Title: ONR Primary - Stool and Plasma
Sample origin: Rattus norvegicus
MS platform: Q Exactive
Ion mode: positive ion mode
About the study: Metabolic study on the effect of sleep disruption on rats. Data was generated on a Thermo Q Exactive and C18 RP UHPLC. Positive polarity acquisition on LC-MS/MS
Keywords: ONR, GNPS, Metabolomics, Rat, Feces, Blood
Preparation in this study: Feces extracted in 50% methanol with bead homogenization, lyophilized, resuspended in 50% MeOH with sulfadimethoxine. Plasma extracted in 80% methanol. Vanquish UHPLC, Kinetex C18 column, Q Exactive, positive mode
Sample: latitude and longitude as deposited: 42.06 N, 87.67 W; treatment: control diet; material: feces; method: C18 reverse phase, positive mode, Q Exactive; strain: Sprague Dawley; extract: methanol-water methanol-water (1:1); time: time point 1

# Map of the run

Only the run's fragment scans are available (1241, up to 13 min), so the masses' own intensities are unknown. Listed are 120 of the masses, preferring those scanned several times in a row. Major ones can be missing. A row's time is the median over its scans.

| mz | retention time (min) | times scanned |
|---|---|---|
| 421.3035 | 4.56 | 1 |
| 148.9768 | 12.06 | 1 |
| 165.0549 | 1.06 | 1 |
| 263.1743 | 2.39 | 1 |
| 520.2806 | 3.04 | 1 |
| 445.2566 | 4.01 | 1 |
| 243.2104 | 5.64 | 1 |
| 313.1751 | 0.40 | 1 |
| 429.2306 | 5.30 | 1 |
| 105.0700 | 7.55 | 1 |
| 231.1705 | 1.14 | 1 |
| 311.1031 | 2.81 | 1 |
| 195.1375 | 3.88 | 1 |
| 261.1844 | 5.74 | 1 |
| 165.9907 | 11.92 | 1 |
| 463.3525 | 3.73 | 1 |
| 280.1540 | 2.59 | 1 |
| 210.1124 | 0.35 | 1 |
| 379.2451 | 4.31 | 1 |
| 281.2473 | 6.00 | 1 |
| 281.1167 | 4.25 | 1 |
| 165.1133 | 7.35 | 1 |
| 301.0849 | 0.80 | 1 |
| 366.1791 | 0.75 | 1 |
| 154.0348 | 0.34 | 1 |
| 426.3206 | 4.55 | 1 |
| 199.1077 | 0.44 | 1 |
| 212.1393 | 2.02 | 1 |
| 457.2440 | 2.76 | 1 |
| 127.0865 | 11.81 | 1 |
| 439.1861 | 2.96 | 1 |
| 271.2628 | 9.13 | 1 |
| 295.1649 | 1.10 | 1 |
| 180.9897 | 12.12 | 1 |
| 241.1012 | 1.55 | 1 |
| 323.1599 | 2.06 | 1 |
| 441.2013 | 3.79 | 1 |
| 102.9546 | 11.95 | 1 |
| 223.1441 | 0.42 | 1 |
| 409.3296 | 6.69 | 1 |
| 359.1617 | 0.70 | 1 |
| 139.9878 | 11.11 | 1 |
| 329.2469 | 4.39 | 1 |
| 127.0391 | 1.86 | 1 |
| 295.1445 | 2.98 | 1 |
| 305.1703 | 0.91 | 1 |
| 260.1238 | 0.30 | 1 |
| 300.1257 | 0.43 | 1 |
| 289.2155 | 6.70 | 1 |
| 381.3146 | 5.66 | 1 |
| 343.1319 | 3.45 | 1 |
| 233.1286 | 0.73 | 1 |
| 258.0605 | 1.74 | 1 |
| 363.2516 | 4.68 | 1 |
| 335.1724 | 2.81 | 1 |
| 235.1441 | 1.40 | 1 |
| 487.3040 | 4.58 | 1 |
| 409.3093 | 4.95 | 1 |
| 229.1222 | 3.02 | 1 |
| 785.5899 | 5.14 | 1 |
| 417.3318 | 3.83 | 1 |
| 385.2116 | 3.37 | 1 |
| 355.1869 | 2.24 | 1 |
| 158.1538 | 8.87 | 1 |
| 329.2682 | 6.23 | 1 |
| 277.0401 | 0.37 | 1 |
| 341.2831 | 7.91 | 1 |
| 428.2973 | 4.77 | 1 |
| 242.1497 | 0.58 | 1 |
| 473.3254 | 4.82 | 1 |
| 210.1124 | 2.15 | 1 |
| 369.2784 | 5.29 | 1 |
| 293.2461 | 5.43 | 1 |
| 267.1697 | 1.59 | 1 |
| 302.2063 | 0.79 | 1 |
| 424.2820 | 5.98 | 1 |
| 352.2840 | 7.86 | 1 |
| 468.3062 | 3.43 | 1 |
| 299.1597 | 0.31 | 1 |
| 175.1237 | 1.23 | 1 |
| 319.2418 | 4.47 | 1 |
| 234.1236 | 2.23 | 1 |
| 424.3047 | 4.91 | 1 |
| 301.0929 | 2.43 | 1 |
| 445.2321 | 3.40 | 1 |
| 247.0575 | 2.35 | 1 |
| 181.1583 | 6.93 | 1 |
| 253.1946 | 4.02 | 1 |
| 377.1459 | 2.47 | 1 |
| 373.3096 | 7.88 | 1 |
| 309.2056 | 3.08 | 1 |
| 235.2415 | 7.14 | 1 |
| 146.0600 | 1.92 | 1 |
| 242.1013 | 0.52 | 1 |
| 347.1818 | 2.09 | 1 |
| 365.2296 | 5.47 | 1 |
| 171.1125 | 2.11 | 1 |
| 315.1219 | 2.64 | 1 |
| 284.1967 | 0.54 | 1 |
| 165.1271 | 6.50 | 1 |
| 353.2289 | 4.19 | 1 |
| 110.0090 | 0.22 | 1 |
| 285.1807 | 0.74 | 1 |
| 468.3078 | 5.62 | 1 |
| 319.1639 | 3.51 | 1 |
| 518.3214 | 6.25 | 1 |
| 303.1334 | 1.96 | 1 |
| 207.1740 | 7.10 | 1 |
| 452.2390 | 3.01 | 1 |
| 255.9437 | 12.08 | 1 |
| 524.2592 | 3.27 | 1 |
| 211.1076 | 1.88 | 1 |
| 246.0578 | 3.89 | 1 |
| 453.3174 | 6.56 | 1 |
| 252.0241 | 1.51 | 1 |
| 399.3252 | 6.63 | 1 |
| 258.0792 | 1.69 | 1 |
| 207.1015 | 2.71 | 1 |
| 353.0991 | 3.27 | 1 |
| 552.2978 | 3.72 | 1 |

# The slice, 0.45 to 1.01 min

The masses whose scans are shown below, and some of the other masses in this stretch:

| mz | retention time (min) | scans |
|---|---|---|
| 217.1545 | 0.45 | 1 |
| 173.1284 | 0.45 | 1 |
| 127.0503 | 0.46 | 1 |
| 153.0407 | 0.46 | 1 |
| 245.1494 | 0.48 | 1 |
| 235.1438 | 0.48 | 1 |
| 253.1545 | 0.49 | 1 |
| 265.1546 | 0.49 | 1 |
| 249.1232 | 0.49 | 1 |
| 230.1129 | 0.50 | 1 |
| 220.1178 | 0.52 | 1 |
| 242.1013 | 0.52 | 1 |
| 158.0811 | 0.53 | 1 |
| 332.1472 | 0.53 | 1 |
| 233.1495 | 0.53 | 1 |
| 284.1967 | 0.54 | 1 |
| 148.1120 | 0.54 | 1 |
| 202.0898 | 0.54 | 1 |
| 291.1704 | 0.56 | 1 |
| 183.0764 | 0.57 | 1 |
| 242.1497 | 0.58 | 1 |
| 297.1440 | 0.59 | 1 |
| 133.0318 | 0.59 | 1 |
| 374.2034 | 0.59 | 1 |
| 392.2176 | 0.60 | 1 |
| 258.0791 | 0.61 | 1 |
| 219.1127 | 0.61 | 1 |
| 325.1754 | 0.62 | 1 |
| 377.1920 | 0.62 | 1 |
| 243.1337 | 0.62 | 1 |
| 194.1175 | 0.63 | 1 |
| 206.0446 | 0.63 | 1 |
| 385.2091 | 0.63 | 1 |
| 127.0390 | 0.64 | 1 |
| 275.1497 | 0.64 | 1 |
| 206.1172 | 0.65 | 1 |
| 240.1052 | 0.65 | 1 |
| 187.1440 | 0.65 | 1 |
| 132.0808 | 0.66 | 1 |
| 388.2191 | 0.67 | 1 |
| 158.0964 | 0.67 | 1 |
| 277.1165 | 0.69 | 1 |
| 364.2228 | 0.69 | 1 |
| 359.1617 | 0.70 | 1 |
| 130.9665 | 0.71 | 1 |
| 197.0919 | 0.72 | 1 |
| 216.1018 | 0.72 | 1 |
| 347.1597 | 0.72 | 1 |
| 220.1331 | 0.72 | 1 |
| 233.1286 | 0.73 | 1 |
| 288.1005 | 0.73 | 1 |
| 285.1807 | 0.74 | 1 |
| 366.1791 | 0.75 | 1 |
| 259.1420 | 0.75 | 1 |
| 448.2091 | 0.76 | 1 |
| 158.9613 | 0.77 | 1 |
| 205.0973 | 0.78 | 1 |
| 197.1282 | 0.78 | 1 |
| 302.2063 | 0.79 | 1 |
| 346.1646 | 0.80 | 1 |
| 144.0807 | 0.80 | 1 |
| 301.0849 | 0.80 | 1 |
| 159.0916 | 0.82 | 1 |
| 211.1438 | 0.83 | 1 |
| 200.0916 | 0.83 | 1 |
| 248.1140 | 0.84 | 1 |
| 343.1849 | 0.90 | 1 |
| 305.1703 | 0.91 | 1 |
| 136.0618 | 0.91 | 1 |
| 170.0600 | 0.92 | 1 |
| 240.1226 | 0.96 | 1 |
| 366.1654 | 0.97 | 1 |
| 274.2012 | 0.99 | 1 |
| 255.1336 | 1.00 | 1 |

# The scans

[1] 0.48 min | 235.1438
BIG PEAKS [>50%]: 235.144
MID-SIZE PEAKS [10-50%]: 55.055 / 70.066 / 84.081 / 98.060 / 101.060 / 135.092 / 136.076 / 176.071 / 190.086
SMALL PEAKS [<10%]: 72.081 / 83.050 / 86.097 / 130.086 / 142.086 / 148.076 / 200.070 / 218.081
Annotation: Tentative composition C13H19N2O2+. This ion alone may not settle the call.
Peak formulas, by exact mass:
  55.055 C4H7+
  70.066 C4H8N+
  72.081 C4H10N+
  83.050 C5H7O+
  84.081 C5H10N+
  86.097 C5H12N+
  98.060 C5H8NO+
  101.060 C5H9O2+
  130.086 C6H12NO2+
  135.092 C8H11N2+
  136.076 C8H10NO+ loss of C5H9NO
  142.086 C7H12NO2+ loss of C6H7N
  148.076 C9H10NO+ loss of C4H9NO
  176.071 C10H10NO2+ loss of C3H9N
  190.086 C11H12NO2+ loss of C2H7N
  235.144 C13H19N2O2+ (precursor)

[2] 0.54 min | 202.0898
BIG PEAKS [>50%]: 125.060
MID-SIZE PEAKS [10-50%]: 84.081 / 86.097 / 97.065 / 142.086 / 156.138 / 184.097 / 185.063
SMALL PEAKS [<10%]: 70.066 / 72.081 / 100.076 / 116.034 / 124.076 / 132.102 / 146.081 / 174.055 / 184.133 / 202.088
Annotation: The ion is C9H16NO2S+.
Peak formulas, by exact mass:
  70.066 C4H8N+
  72.081 C4H10N+
  84.081 C5H10N+
  86.097 C5H12N+
  97.065 C6H9O+
  100.076 C5H10NO+
  124.076 C7H10NO+ loss of C2H6OS
  125.060 C7H9O2+ loss of C2H7NS
  132.102 C6H14NO2+ loss of C3H2S
  142.086 C7H12NO2+ loss of C2H4S
  185.063 C9H13O2S+ loss of NH3
  202.088 C9H16NO2S+ (precursor)

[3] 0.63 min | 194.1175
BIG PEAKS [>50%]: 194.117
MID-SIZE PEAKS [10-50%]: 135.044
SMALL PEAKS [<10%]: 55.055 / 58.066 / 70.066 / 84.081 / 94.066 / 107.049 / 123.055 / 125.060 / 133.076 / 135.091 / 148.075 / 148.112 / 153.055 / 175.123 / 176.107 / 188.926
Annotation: C11H16NO2+; most likely C11H15NO2 as [M+H]+. No structure assigned.
Peak formulas, by exact mass:
  55.055 C4H7+
  58.066 C3H8N+
  70.066 C4H8N+
  84.081 C5H10N+
  94.066 C6H8N+
  107.049 C7H7O+ loss of C4H9NO
  125.060 C7H9O2+ loss of C4H7N
  135.044 C8H7O2+ loss of C3H9N
  148.075 C9H10NO+ loss of C2H6O
  148.112 C10H14N+ loss of CH2O2
  176.107 C11H14NO+ loss of H2O
  194.117 C11H16NO2+ (precursor)

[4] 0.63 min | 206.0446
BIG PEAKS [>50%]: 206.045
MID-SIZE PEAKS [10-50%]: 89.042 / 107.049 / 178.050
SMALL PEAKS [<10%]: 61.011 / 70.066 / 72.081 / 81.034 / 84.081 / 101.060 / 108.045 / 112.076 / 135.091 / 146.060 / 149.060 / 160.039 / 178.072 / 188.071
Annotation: Tentative composition C10H8NO4+. A better scan would help confirm this.

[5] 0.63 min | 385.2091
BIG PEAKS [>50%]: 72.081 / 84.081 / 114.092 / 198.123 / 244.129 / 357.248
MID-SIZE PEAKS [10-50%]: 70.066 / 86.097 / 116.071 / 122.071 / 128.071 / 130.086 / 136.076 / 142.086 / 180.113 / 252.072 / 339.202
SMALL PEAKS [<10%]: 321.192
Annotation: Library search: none. No formula scored well. Small ions: 142.086 C7H12NO2+, 136.076 C8H10NO+, 130.086 C6H12NO2+, 128.071 C6H10NO2+, 122.071 C6H8N3+, 116.071 C5H10NO2+, 114.092 C6H12NO+, 86.097 C5H12N+, 84.081 C5H10N+, 72.081 C4H10N+, 70.066 C4H8N+.

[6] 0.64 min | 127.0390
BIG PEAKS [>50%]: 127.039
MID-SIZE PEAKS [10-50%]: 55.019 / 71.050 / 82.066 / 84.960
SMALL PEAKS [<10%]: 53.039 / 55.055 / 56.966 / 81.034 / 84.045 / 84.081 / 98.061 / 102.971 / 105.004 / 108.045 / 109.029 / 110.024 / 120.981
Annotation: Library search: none. No formula scored well. Precursor loses H2O to 109.029, CH2O2 to 81.034, C2H2O3 to 53.039. Small ions: 109.029 C6H5O2+, 81.034 C5H5O+, 71.050 C4H7O+, 55.055 C4H7+.

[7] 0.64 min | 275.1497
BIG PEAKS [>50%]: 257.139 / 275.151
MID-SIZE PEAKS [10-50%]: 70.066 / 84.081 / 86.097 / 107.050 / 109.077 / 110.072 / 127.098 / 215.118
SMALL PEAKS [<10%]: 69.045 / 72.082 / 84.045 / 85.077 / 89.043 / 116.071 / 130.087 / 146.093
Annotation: The ion is C14H19N4O2+.
Peak formulas, by exact mass:
  69.045 C3H5N2+
  70.066 C4H8N+
  72.082 C4H10N+
  84.045 C4H6NO+
  84.081 C5H10N+
  85.077 C4H9N2+
  86.097 C5H12N+
  107.050 C7H7O+
  109.077 C6H9N2+
  110.072 C5H8N3+
  116.071 C5H10NO2+
  127.098 C5H11N4+
  130.087 C6H12NO2+
  146.093 C5H12N3O2+
  215.118 C13H15N2O+ loss of CH4N2O
  257.139 C14H17N4O+ loss of H2O
  275.151 C14H19N4O2+ (precursor)

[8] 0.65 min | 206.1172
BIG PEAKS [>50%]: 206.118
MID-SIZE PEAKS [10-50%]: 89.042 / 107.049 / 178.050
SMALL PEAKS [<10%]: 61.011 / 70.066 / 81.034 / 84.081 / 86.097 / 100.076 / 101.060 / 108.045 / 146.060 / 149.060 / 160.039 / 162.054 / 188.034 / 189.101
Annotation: The ion is C12H16NO2+. A better scan would help confirm this.

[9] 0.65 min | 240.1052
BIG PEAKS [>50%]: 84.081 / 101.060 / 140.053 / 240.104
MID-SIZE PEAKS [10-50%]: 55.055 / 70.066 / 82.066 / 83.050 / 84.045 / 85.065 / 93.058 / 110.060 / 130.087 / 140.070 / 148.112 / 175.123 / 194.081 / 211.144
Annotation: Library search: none. Tentative formulas, best first: C12H18NO2S+, score 0.47. Small ions: 148.112 C10H14N+, 130.087 C6H12NO2+, 110.060 C6H8NO+, 101.060 C5H9O2+, 85.065 C5H9O+, 84.081 C5H10N+, 84.045 C4H6NO+, 83.050 C5H7O+, 82.066 C5H8N+, 70.066 C4H8N+.

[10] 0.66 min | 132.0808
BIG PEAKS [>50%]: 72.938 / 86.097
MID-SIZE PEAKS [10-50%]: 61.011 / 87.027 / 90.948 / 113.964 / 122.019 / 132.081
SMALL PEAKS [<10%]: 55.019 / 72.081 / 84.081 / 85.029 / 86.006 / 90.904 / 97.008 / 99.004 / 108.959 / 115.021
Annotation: Tentative composition C9H10N+. Much of the strong signal is not assigned to this ion.

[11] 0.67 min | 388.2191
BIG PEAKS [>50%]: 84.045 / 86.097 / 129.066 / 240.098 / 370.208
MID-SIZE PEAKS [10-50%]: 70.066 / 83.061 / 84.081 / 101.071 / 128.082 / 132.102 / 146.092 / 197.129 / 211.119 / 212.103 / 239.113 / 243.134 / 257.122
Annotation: C16H30N5O6+; most likely C16H29N5O6 as [M+H]+. No structure assigned.
Possible structures for C16H29N5O6 [M+H]+ (probability):
  Gln-Gln-Leu, CC(C)CC(NC(=O)C(CCC(N)=O)NC(=O)C(N)CCC(N)=O)C(=O)O (28%)
  Gln-Gln-Ile, CCC(C)C(NC(=O)C(CCC(N)=O)NC(=O)C(N)CCC(N)=O)C(=O)O (15%)
  not listed (57%)
Peak formulas, by exact mass:
  70.066 C4H8N+
  83.061 C4H7N2+
  84.045 C4H6NO+
  84.081 C5H10N+
  86.097 C5H12N+
  101.071 C4H9N2O+
  128.082 C5H10N3O+
  129.066 C5H9N2O2+
  132.102 C6H14NO2+
  146.092 C5H12N3O2+
  197.129 C10H17N2O2+
  212.103 C9H14N3O3+
  239.113 C10H15N4O3+
  240.098 C10H14N3O4+
  243.134 C11H19N2O4+
  370.208 C16H28N5O5+ loss of H2O

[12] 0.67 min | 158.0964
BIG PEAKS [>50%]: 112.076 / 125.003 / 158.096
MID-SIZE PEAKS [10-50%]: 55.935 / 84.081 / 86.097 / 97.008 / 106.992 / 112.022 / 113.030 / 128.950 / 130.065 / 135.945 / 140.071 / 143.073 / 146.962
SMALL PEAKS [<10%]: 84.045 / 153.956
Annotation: Tentative composition C11H12N+. The call may need more than this one scan.

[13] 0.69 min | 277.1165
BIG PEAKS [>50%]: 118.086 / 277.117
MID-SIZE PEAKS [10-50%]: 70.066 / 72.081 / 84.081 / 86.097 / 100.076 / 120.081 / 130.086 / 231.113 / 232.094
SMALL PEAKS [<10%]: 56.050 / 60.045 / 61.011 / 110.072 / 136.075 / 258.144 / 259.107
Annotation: C12H18N2NaO4+; most likely C12H18N2O4 as [M+Na]+. No structure assigned. A better scan would help confirm this.
Peak formulas, by exact mass:
  56.050 C3H6N+
  60.045 C2H6NO+
  70.066 C4H8N+
  72.081 C4H10N+
  84.081 C5H10N+
  86.097 C5H12N+
  100.076 C5H10NO+
  118.086 C5H12NO2+
  120.081 C8H10N+
  130.086 C6H12NO2+
  136.075 C8H10NO+
  232.094 C11H15NNaO3+ loss of CH3NO
  277.117 C12H18N2NaO4+ (precursor)

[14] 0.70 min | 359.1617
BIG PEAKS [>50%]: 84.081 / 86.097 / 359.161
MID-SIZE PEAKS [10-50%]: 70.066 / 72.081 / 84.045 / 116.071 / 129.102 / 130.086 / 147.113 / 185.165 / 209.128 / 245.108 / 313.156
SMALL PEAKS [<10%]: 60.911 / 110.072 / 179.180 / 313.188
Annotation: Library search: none. Tentative formulas, best first: C16H27N2O5S+, score 0.10. Precursor loses CH2O2 to 313.156. Small ions: 147.113 C6H15N2O2+, 130.086 C6H12NO2+, 129.102 C6H13N2O+, 116.071 C5H10NO2+, 110.072 C5H8N3+, 86.097 C5H12N+, 84.081 C5H10N+, 84.045 C4H6NO+, 72.081 C4H10N+, 70.066 C4H8N+.

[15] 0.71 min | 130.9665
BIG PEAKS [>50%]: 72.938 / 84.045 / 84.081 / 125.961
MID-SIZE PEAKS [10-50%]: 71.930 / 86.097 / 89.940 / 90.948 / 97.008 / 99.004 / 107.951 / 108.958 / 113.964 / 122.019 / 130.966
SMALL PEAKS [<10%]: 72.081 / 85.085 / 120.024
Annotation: Reads as inorganic or metal-containing ion.

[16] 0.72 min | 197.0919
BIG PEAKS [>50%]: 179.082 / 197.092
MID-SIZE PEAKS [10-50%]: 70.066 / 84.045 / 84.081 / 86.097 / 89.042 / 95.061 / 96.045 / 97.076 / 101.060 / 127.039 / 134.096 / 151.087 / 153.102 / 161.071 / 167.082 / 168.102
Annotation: Tentative composition C9H13N2O3+.
Peak formulas, by exact mass:
  70.066 C4H8N+
  84.045 C4H6NO+
  84.081 C5H10N+
  95.061 C5H7N2+
  96.045 C5H6NO+
  97.076 C5H9N2+
  101.060 C5H9O2+ loss of C4H4N2O
  127.039 C6H7O3+ loss of C3H6N2
  151.087 C8H11N2O+ loss of CH2O2
  153.102 C8H13N2O+ loss of CO2
  161.071 C9H9N2O+ loss of 2 H2O
  167.082 C8H11N2O2+ loss of CH2O
  179.082 C9H11N2O2+ loss of H2O
  197.092 C9H13N2O3+ (precursor)

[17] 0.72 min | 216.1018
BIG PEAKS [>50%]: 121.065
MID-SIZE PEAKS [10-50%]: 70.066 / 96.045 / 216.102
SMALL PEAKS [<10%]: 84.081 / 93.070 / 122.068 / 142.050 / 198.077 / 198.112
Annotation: Tentative composition C13H14NO2+.
Peak formulas, by exact mass:
  70.066 C4H8N+
  84.081 C5H10N+
  96.045 C5H6NO+
  121.065 C8H9O+ loss of C5H5NO
  216.102 C13H14NO2+ (precursor)

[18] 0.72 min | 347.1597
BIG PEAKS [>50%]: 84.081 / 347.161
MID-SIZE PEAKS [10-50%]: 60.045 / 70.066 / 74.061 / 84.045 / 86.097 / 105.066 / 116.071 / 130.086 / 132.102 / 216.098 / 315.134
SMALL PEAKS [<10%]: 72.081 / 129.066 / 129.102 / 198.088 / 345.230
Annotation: Tentative composition C18H23N2O5+. This ion alone may not settle the call.
Peak formulas, by exact mass:
  60.045 C2H6NO+
  70.066 C4H8N+
  72.081 C4H10N+
  74.061 C3H8NO+
  84.045 C4H6NO+
  84.081 C5H10N+
  86.097 C5H12N+
  105.066 C3H9N2O2+
  116.071 C5H10NO2+
  129.066 C5H9N2O2+
  129.102 C6H13N2O+
  130.086 C6H12NO2+
  132.102 C6H14NO2+
  198.088 C10H14O4+•
  315.134 C17H19N2O4+ loss of CH4O
  347.161 C18H23N2O5+ (precursor)

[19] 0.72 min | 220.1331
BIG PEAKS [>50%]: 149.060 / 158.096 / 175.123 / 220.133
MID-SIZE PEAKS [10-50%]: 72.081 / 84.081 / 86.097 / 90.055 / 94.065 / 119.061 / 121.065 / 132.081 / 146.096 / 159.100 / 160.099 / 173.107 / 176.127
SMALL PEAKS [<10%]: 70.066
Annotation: Tentative composition C13H18NO2+.
Peak formulas, by exact mass:
  70.066 C4H8N+
  72.081 C4H10N+
  84.081 C5H10N+
  86.097 C5H12N+
  90.055 C3H8NO2+
  94.065 C6H8N+
  121.065 C8H9O+ loss of C5H9NO
  132.081 C9H10N+ loss of C4H8O2
  146.096 C10H12N+ loss of C3H6O2
  149.060 C9H9O2+ loss of C4H9N
  158.096 C11H12N+ loss of C2H6O2
  220.133 C13H18NO2+ (precursor)

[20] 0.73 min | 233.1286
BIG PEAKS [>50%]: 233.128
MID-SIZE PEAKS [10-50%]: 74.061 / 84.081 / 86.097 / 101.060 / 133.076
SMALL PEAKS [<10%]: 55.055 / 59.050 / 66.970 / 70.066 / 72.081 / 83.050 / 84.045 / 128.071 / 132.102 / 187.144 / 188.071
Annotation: Tentative composition C13H17N2O2+. A better scan would help confirm this.
Peak formulas, by exact mass:
  55.055 C4H7+
  70.066 C4H8N+
  72.081 C4H10N+
  74.061 C3H8NO+
  83.050 C5H7O+
  84.081 C5H10N+
  86.097 C5H12N+
  101.060 C5H9O2+
  128.071 C6H10NO2+
  133.076 C8H9N2+
  188.071 C11H10NO2+ loss of C2H7N
  233.128 C13H17N2O2+ (precursor)

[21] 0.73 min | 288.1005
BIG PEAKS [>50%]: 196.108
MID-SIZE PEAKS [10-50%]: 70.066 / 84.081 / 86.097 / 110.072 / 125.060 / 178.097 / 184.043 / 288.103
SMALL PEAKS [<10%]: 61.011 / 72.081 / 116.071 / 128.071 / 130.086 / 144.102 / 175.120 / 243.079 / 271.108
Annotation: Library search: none. Tentative formulas, best first: C11H18N3O4S+, score 0.63. Top candidate: [M+H]+ of C11H17N3O4S. Assuming C11H18N3O4S+: peaks explained: 196.108 C9H14N3O2+, 184.043 C8H10NO2S+, 178.097 C9H12N3O+, 144.102 C7H14NO2+, 130.086 C6H12NO2+, 128.071 C6H10NO2+, 125.060 C7H9O2+, 116.071 C5H10NO2+, 110.072 C5H8N3+, 86.097 C5H12N+, 84.081 C5H10N+, 72.081 C4H10N+, 70.066 C4H8N+, 61.011 C2H5S+.

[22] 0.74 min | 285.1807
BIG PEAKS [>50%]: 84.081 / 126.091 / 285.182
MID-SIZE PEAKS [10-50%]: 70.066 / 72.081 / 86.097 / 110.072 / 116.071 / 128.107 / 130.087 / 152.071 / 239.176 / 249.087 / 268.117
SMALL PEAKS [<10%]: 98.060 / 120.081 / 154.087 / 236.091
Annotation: C14H25N2O4+; most likely C14H24N2O4 as [M+H]+. No structure assigned.
Possible structures for C14H24N2O4 [M+H]+ (probability):
  CCC(C)C(NC(=O)C1CCCN(C(C)=O)C1)C(=O)O (14%)
  not listed (86%)
Peak formulas, by exact mass:
  70.066 C4H8N+
  72.081 C4H10N+
  84.081 C5H10N+
  86.097 C5H12N+
  98.060 C5H8NO+
  116.071 C5H10NO2+
  120.081 C8H10N+
  126.091 C7H12NO+
  128.107 C7H14NO+
  130.087 C6H12NO2+
  152.071 C8H10NO2+
  154.087 C8H12NO2+
  239.176 C13H23N2O2+ loss of CH2O2
  285.182 C14H25N2O4+ (precursor)

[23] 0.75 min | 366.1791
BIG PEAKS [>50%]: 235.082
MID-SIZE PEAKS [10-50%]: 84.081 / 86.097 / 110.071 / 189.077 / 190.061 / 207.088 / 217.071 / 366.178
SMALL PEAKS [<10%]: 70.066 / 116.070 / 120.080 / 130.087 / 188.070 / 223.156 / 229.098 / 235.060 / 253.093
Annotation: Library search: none. No formula scored well. Small ions: 130.087 C6H12NO2+, 120.080 C8H10N+, 116.070 C5H10NO2+, 110.071 C5H8N3+, 86.097 C5H12N+, 84.081 C5H10N+, 70.066 C4H8N+.

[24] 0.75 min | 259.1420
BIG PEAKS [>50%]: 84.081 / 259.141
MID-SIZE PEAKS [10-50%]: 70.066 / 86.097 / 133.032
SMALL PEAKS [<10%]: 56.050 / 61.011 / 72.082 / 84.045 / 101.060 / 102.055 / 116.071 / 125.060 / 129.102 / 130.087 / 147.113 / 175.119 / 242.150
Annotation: Tentative composition C13H20N2NaO2+. This ion alone may not settle the call.
Peak formulas, by exact mass:
  56.050 C3H6N+
  70.066 C4H8N+
  72.082 C4H10N+
  84.045 C4H6NO+
  84.081 C5H10N+
  86.097 C5H12N+
  101.060 C5H9O2+
  102.055 C4H8NO2+
  116.071 C5H10NO2+
  125.060 C7H9O2+
  129.102 C6H13N2O+
  130.087 C6H12NO2+
  147.113 C6H15N2O2+
  259.141 C13H20N2NaO2+ (precursor)

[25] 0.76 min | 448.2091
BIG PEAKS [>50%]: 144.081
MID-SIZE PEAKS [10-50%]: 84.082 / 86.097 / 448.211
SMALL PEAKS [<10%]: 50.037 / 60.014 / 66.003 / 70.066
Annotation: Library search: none. No formula scored well. Small ions: 144.081 C10H10N+, 84.082 C5H10N+, 70.066 C4H8N+.

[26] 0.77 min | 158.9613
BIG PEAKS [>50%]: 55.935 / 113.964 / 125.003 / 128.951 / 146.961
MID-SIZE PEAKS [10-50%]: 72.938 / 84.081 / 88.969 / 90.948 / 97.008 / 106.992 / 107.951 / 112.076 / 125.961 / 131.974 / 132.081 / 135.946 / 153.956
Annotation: Reads as salt cluster ion.

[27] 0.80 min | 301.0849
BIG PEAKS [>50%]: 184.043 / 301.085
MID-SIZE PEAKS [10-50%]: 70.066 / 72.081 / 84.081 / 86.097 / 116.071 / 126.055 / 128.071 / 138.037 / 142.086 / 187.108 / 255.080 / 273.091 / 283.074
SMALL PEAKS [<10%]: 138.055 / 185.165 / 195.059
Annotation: C12H17N2O5S+; most likely C12H16N2O5S as [M+H]+. No structure assigned.
Peak formulas, by exact mass:
  70.066 C4H8N+
  72.081 C4H10N+
  84.081 C5H10N+
  86.097 C5H12N+
  116.071 C5H10NO2+
  126.055 C6H8NO2+
  128.071 C6H10NO2+
  138.037 C7H8NS+
  138.055 C7H8NO2+
  142.086 C7H12NO2+
  184.043 C8H10NO2S+
  187.108 C8H15N2O3+
  195.059 C9H11N2OS+
  255.080 C11H15N2O3S+ loss of CH2O2
  273.091 C11H17N2O4S+ loss of CO
  283.074 C12H15N2O4S+ loss of H2O
  301.085 C12H17N2O5S+ (precursor)

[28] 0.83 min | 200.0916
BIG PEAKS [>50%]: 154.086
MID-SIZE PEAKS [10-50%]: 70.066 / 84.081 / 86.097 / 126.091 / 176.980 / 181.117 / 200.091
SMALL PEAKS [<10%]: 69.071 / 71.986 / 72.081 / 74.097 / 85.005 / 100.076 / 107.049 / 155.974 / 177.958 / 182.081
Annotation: The ion is C9H14NO4+.
Possible structures for C9H13NO4 [M+H]+ (probability):
  1-(2-oxopropanoyl)piperidine-2-carboxylic acid, CC(=O)C(=O)N1CCCCC1C(=O)O (33%)
  1-(2-oxobutanoyl)pyrrolidine-2-carboxylic acid, CCC(=O)C(=O)N1CCCC1C(=O)O (5%)
  not listed (62%)
Peak formulas, by exact mass:
  69.071 C5H9+
  70.066 C4H8N+
  72.081 C4H10N+
  84.081 C5H10N+
  86.097 C5H12N+
  100.076 C5H10NO+
  107.049 C7H7O+ loss of C2H7NO3
  126.091 C7H12NO+ loss of C2H2O3
  154.086 C8H12NO2+ loss of CH2O2
  182.081 C9H12NO3+ loss of H2O
  200.091 C9H14NO4+ (precursor)

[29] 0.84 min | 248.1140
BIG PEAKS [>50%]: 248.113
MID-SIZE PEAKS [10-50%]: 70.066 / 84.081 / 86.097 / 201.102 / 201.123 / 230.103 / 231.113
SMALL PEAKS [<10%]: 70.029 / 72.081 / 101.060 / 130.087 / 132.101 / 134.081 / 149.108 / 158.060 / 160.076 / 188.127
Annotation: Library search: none. Tentative formulas, best first: C11H14N5O2+, score 0.82. Top candidate: [M+H]+ of C11H13N5O2. Assuming C11H14N5O2+: fragments: 230.103 C11H12N5O+, 149.108 C9H13N2+, 101.060 C5H9O2+, 84.081 C5H10N+, 72.081 C4H10N+, 70.066 C4H8N+, 70.029 C3H4NO+. Precursor loses H2O to 230.103.

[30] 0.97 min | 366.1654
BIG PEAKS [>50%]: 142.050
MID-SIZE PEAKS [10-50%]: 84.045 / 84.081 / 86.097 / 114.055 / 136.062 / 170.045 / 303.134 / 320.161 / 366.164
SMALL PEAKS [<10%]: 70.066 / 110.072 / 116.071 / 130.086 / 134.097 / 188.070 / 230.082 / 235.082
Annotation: Formula only (level 4): C17H23N3O6, [M+H]+.
Peak formulas, by exact mass:
  70.066 C4H8N+
  84.045 C4H6NO+
  84.081 C5H10N+
  86.097 C5H12N+
  110.072 C5H8N3+
  114.055 C5H8NO2+
  116.071 C5H10NO2+
  130.086 C6H12NO2+
  134.097 C9H12N+
  136.062 C4H10NO4+
  142.050 C6H8NO3+
  170.045 C7H8NO4+
  188.070 C11H10NO2+
  230.082 C13H12NO3+
  303.134 C16H19N2O4+ loss of CH5NO2
  320.161 C16H22N3O4+ loss of CH2O2
  366.164 C17H24N3O6+ (precursor)

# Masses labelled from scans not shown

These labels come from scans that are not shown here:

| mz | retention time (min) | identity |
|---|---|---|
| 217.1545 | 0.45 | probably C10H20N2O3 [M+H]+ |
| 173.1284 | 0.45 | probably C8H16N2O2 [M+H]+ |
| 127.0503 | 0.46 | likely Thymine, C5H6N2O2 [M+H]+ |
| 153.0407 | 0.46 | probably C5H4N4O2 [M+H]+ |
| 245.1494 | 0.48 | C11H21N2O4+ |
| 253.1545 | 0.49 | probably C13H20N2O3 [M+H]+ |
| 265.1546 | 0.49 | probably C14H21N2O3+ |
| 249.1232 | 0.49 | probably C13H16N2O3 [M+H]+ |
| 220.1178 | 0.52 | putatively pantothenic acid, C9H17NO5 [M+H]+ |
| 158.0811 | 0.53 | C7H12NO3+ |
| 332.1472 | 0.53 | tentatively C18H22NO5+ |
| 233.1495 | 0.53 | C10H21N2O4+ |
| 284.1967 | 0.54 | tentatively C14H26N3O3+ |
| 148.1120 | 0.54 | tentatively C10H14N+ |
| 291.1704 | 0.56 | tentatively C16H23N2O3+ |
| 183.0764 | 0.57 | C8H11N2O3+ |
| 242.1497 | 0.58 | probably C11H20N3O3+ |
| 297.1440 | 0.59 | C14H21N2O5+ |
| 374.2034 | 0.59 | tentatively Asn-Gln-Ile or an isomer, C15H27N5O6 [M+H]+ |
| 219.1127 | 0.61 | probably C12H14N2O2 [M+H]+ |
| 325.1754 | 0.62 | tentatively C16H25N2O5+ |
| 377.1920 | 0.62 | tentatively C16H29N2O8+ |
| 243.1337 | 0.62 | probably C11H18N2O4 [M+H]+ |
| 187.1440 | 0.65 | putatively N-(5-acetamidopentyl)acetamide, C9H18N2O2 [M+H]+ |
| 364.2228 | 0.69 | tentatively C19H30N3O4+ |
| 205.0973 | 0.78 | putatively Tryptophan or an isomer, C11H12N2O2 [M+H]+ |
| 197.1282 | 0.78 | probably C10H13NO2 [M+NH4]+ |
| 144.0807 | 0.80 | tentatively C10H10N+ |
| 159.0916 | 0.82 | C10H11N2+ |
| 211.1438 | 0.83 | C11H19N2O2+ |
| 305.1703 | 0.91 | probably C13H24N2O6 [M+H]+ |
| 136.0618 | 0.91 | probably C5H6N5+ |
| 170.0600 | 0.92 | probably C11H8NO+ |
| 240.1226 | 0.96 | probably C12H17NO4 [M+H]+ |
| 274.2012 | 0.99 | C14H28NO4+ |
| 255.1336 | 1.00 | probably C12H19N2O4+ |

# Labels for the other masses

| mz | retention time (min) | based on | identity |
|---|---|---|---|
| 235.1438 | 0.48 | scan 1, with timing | probably [M+H-H2O]+ of the molecule that gives 253.1545 (C13H20N2O3) |
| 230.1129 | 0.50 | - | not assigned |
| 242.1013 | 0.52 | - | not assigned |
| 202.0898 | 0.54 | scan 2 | C9H16NO2S+ |
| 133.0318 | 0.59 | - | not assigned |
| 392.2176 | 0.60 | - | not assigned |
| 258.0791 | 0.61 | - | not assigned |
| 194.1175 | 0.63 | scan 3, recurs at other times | probably C11H15NO2 [M+H]+ (perhaps background, or a peak's tail) |
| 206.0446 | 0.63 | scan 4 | tentatively C10H8NO4+ |
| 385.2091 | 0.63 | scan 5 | not assigned |
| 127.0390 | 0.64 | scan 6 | not assigned |
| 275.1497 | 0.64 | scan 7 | C14H19N4O2+ |
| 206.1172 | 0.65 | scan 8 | probably C12H16NO2+ |
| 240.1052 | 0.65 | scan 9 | not assigned |
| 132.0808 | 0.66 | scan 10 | tentatively C9H10N+ (the spectrum may be mixed) |
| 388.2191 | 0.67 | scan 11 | probably C16H29N5O6 [M+H]+ |
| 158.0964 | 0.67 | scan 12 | tentatively C11H12N+ |
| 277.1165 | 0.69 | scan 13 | probably C12H18N2O4 [M+Na]+ |
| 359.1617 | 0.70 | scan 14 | not assigned |
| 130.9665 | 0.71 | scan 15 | probably an inorganic or metal-containing ion |
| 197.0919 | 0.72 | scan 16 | tentatively C9H13N2O3+ |
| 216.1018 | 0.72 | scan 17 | tentatively C13H14NO2+ |
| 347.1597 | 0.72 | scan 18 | tentatively C18H23N2O5+ |
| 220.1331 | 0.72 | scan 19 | tentatively C13H18NO2+ |
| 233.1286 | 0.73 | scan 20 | tentatively C13H17N2O2+ |
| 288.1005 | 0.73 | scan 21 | not assigned |
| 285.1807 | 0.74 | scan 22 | probably C14H24N2O4 [M+H]+ |
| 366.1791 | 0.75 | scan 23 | not assigned |
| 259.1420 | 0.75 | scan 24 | tentatively C13H20N2NaO2+ |
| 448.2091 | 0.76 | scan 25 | not assigned |
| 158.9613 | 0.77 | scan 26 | probably a salt cluster ion |
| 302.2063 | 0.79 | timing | probably [M+NH4]+ of the molecule that gives 285.1807 (C14H24N2O4) |
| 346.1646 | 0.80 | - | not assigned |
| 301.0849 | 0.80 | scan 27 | probably C12H16N2O5S [M+H]+ |
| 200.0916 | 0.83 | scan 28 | C9H14NO4+ |
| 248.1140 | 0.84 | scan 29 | not assigned |
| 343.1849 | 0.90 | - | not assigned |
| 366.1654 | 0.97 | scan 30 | probably C17H23N3O6 [M+H]+ |

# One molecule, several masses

- At 0.49 min, 2 masses probably come from one molecule, C13H20N2O3: 253.1545 [M+H]+ and 235.1438 [M+H-H2O]+.
- At 0.74 min, 2 masses probably come from one molecule, C14H24N2O4: 285.1807 [M+H]+ and 302.2063 [M+NH4]+.